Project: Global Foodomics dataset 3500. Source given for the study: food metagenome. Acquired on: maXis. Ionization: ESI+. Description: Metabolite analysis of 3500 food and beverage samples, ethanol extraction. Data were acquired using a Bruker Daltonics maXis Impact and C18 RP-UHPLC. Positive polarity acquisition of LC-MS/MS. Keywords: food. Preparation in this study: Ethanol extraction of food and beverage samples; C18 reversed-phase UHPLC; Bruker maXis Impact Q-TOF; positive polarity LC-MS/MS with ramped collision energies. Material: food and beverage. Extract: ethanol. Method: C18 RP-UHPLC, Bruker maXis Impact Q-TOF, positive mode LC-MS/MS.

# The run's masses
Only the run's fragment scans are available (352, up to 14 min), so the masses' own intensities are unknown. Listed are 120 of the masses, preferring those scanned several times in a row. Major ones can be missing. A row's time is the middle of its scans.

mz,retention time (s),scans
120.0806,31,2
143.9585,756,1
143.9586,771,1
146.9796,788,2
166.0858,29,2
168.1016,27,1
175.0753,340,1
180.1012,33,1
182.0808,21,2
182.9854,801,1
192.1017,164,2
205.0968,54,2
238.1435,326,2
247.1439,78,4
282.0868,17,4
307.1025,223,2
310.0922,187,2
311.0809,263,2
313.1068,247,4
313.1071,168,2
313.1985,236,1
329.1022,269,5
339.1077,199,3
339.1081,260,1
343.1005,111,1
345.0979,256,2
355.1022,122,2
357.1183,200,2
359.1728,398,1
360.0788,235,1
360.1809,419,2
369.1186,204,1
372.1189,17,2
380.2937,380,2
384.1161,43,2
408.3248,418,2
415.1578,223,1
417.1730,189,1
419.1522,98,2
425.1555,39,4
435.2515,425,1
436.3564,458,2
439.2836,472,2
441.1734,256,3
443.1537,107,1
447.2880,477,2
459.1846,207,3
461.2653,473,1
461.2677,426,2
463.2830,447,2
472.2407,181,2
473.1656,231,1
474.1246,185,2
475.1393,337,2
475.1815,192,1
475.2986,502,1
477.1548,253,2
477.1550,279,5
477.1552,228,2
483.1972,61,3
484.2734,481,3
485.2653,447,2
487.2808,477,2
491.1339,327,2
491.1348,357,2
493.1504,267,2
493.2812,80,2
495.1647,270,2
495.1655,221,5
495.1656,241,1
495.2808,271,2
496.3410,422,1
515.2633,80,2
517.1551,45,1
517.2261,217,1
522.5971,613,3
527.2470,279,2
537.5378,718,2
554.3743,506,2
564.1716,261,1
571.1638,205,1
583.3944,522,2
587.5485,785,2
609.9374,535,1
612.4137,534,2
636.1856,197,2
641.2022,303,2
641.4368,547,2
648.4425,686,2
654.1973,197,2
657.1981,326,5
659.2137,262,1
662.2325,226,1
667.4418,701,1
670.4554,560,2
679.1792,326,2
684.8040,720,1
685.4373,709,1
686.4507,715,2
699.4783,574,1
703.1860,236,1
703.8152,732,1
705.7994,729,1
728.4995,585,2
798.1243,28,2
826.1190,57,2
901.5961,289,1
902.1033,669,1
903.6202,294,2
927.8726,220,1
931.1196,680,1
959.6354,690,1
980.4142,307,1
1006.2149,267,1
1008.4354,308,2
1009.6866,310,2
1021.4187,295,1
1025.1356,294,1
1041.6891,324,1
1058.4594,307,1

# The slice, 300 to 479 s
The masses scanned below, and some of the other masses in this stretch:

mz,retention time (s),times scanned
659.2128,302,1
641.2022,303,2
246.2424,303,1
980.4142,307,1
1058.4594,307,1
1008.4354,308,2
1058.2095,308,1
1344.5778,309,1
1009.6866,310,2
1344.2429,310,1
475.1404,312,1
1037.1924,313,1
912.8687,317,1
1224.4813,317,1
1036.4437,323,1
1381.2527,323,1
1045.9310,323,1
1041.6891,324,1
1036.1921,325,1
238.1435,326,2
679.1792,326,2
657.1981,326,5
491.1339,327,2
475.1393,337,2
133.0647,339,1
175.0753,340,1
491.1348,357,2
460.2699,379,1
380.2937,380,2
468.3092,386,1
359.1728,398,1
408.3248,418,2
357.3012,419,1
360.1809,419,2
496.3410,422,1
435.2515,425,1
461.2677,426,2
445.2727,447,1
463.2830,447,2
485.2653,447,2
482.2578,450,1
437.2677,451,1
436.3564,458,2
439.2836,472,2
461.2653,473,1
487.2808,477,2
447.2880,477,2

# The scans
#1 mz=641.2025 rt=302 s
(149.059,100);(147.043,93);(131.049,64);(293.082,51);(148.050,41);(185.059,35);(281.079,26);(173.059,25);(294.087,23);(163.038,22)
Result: C36H33O11+; most likely C36H32O11 as [M+H]+. No structure assigned.
Assigned peaks: 131.049 C9H7O+ | 147.043 C9H7O2+ | 149.059 C9H9O2+ | 163.038 C9H7O3+ | 173.059 C11H9O2+ | 185.059 C12H9O2+ | 281.079 C17H13O4+ | 293.082 C18H13O4+

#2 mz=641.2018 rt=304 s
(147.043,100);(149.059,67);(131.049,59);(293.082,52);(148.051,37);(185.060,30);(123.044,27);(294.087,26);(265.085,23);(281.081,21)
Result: C36H33O11+; most likely C36H32O11 as [M+H]+. No structure assigned.
Assigned peaks: 123.044 C7H7O2+ | 131.049 C9H7O+ | 147.043 C9H7O2+ | 148.051 C9H8O2+• | 149.059 C9H9O2+ | 185.060 C12H9O2+ | 265.085 C17H13O3+ | 281.081 C17H13O4+ | 293.082 C18H13O4+

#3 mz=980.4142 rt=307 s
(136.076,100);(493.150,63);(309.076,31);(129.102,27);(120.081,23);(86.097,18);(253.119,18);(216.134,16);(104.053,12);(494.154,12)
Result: By mass alone: 120.081 C8H10N+, 86.097 C5H12N+. Often a marker: 120.081 (phenylalanine immonium), 86.097 (leucine or isoleucine immonium); isomers are possible. No formula scored well. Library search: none.

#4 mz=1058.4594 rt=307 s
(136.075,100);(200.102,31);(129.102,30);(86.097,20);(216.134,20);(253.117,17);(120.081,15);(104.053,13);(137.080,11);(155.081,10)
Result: By mass alone: 120.081 C8H10N+, 86.097 C5H12N+. Often a marker: 86.097 (leucine or isoleucine immonium); isomers are possible. No formula scored well. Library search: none.

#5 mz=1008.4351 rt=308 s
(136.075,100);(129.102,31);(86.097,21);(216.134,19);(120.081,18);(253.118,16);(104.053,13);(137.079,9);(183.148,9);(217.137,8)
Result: By mass alone: 120.081 C8H10N+, 86.097 C5H12N+. Often a marker: 120.081 (phenylalanine immonium), 86.097 (leucine or isoleucine immonium); isomers are possible. No formula scored well. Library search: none.

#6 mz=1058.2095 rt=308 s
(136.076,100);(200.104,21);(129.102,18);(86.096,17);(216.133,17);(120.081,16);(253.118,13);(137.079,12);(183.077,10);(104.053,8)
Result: By mass alone: 120.081 C8H10N+, 86.096 C5H12N+. Often a marker: 120.081 (phenylalanine immonium), 86.096 (leucine or isoleucine immonium); isomers are possible. No formula scored well. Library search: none.

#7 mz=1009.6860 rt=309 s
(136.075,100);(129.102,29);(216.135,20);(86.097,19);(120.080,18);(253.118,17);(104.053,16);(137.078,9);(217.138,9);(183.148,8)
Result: By mass alone: 120.080 C8H10N+, 86.097 C5H12N+. Often a marker: 120.080 (phenylalanine immonium), 86.097 (leucine or isoleucine immonium); isomers are possible. No formula scored well. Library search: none.

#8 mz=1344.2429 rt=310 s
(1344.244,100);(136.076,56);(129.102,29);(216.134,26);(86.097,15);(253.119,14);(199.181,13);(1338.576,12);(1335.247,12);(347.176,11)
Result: By mass alone: 86.097 C5H12N+. Often a marker: 86.097 (leucine or isoleucine immonium); isomers are possible. No formula scored well. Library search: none.

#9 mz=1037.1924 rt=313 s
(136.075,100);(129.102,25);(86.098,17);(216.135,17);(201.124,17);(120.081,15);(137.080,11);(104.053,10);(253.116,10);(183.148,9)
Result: By mass alone: 120.081 C8H10N+, 86.098 C5H12N+. Often a marker: 86.098 (leucine or isoleucine immonium); isomers are possible. No formula scored well. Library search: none.

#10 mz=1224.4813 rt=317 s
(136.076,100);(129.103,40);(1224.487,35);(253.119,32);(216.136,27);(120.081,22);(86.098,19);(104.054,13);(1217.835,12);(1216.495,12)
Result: By mass alone: 129.103 C6H13N2O+, 120.081 C8H10N+. Often a marker: 120.081 (phenylalanine immonium); isomers are possible. No formula scored well. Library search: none.

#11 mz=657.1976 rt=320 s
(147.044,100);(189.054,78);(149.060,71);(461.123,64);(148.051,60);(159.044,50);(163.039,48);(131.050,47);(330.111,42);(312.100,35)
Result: C36H33O12+; most likely C36H32O12 as [M+H]+. No structure assigned. Likely class: Furanoid lignans.
Assigned peaks: 131.050 C9H7O+ | 147.044 C9H7O2+ | 148.051 C9H8O2+• | 149.060 C9H9O2+ | 159.044 C10H7O2+ | 163.039 C9H7O3+ | 189.054 C11H9O3+ | 312.100 C18H16O5+• | 330.111 C18H18O6+• | 461.123 C26H21O8+

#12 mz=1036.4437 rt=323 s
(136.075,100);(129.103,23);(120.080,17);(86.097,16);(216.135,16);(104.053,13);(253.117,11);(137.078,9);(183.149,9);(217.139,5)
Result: By mass alone: 120.080 C8H10N+, 86.097 C5H12N+. Often a marker: 120.080 (phenylalanine immonium), 86.097 (leucine or isoleucine immonium); isomers are possible. No formula scored well. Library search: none.

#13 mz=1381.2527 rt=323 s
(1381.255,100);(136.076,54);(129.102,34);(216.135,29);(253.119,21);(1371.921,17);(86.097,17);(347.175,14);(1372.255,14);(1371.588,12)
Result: By mass alone: 86.097 C5H12N+. Often a marker: 86.097 (leucine or isoleucine immonium); isomers are possible. No formula scored well. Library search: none.

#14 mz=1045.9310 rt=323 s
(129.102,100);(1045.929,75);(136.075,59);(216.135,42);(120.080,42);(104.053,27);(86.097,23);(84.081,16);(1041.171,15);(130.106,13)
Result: By mass alone: 120.080 C8H10N+, 86.097 C5H12N+, 84.081 C5H10N+. Often a marker: 120.080 (phenylalanine immonium), 86.097 (leucine or isoleucine immonium), 84.081 (lysine or pipecolate immonium); isomers are possible. No formula scored well. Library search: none.

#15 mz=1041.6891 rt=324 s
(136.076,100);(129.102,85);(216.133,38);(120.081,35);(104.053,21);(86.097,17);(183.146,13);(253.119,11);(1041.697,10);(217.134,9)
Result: By mass alone: 120.081 C8H10N+, 86.097 C5H12N+. Often a marker: 120.081 (phenylalanine immonium), 86.097 (leucine or isoleucine immonium); isomers are possible. No formula scored well. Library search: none.

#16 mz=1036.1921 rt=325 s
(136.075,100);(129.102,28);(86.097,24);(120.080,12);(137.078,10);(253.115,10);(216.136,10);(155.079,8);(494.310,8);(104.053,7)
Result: By mass alone: 120.080 C8H10N+, 86.097 C5H12N+. Often a marker: 86.097 (leucine or isoleucine immonium); isomers are possible. No formula scored well. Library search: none.

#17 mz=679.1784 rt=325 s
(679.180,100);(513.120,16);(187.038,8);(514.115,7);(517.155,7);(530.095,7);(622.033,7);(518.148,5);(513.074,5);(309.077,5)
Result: Elutes with scan 11, and together they fit one molecule, C36H32O12, as [M+H]+ there and [M+Na]+ here. The ion is then C36H32NaO12+.
Assigned peaks: 513.120 C29H21O9+ | 530.095 C30H19NaO8+• | 679.180 C36H32NaO12+ precursor

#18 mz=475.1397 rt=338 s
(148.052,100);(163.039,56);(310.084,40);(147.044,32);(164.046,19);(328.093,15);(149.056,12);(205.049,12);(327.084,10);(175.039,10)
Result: Tentative formulas, best first: C27H23O8+ 0.20. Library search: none.

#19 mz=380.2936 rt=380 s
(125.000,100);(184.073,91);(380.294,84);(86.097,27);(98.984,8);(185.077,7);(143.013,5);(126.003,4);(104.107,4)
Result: Tentatively tetradecyl 2-(trimethylazaniumyl)ethyl phosphate, CCCCCCCCCCCCCCOP(=O)([O-])OCC[N+](C)(C)C or a related isomer (C19H42NO4P, [M+H]+).
Assigned peaks: 86.097 C5H12N+ | 98.984 H4O4P+ | 125.000 C2H6O4P+ | 184.073 C5H15NO4P+ | 380.294 C19H43NO4P+ precursor

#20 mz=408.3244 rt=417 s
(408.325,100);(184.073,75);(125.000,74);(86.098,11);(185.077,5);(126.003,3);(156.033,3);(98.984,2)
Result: The ion is C21H47NO4P+. Likely class: Organonitrogen compounds.
Assigned peaks: 125.000 C2H6O4P+ | 184.073 C5H15NO4P+ | 408.325 C21H47NO4P+ precursor

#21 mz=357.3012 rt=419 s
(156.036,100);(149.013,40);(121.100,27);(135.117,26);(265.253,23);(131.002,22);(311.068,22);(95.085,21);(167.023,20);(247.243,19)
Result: By mass alone: 135.117 C10H15+, 95.085 C7H11+. No formula scored well. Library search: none.

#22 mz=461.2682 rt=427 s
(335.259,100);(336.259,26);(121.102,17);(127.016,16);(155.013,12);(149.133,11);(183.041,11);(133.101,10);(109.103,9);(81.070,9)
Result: C23H42O7P+; most likely C23H41O7P as [M+H]+. No structure assigned. Likely class: Glycerophospholipids.
Assigned peaks: 81.070 C6H9+ | 121.102 C9H13+ | 127.016 C2H8O4P+ | 133.101 C10H13+ | 149.133 C11H17+ | 183.041 C5H12O5P+ | 335.259 C21H35O3+
Possible structures for C23H41O7P [M+H]+ (probability): 0.44 CCC=CCC=CCC=CCCCCCCCC(=O)OCC(O)COP(=O)(O)OCC | 0.04 CCC=CCC=CCC=CCCCCCCCC(=O)OC(CO)COP(=O)(O)OCC (in silico) | 0.52 not listed

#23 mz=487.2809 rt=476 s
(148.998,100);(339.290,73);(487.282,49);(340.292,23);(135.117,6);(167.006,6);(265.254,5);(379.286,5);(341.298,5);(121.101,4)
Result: C23H45NaO7P+; most likely C23H45O7P as [M+Na]+. No structure assigned. Likely class: Glycerophospholipids.
Assigned peaks: 121.101 C9H13+ | 135.117 C10H15+ | 148.998 C2H7NaO4P+ | 265.254 C18H33O+ | 339.290 C21H39O3+ | 379.286 C23H39O4+ | 487.282 C23H45NaO7P+ precursor
Possible structures for C23H45O7P [M+Na]+ (probability): 0.45 CCCCCCCCC=CCCCCCCCC(=O)OCC(O)COP(=O)(O)OCC | 0.25 CCCCCCCCC=CCCCCCCCC(=O)OCC(O)COP(=O)(OC)OC | 0.30 not listed

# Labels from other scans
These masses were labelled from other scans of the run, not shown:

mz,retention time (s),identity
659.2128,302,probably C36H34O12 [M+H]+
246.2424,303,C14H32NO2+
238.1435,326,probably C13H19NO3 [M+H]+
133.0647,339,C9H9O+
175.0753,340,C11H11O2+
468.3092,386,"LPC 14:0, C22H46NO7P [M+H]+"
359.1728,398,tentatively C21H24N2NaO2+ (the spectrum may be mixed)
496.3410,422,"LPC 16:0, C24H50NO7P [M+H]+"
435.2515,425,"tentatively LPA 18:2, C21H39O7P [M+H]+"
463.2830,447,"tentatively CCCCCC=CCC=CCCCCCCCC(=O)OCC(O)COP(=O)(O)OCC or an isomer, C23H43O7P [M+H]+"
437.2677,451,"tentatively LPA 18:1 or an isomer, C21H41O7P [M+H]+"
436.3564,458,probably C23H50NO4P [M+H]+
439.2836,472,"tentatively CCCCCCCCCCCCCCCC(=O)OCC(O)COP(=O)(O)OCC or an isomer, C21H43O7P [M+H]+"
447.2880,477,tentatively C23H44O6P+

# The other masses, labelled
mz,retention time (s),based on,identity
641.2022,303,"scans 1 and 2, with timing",probably [M+H-H2O]+ of the molecule that gives 659.2128 (C36H34O12)
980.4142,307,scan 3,not assigned
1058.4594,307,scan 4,not assigned
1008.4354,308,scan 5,not assigned
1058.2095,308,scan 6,not assigned
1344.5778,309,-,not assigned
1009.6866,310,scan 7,not assigned
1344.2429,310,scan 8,not assigned
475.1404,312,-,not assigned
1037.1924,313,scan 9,not assigned
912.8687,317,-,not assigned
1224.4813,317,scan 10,not assigned
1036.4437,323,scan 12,not assigned
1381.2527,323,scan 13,not assigned
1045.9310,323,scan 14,not assigned
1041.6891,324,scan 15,not assigned
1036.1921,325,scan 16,not assigned
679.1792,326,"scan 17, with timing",probably [M+Na]+ of the molecule that gives 657.1981 (C36H32O12)
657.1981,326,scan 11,probably C36H32O12 [M+H]+
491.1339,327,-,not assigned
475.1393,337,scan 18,not assigned
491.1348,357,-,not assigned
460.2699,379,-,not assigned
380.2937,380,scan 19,"tentatively tetradecyl 2-(trimethylazaniumyl)ethyl phosphate or an isomer, C19H42NO4P [M+H]+"
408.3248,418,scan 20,C21H47NO4P+
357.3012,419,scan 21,not assigned
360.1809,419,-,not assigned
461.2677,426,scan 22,probably C23H41O7P [M+H]+
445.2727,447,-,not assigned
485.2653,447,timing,probably [M+Na]+ of the molecule that gives 463.2830 (tentatively CCCCCC=CCC=CCCCCCCCC(=O)OCC(O)COP(=O)(O)OCC or an isomer)
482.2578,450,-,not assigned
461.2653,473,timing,probably [M+Na]+ of the molecule that gives 439.2836 (tentatively CCCCCCCCCCCCCCCC(=O)OCC(O)COP(=O)(O)OCC or an isomer)
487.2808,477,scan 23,probably C23H45O7P [M+Na]+

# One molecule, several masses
- At 302 s, 2 masses probably come from one molecule, C36H34O12: 659.2128 [M+H]+ and 641.2022 [M+H-H2O]+.
- At 326 s, 2 masses probably come from one molecule, C36H32O12: 657.1981 [M+H]+ and 679.1792 [M+Na]+.
- At 447 s, 2 masses probably come from one molecule, tentatively CCCCCC=CCC=CCCCCCCCC(=O)OCC(O)COP(=O)(O)OCC or an isomer (C23H43O7P): 463.2830 [M+H]+ and 485.2653 [M+Na]+.
- At 472 s, 2 masses probably come from one molecule, tentatively CCCCCCCCCCCCCCCC(=O)OCC(O)COP(=O)(O)OCC or an isomer (C21H43O7P): 439.2836 [M+H]+ and 461.2653 [M+Na]+.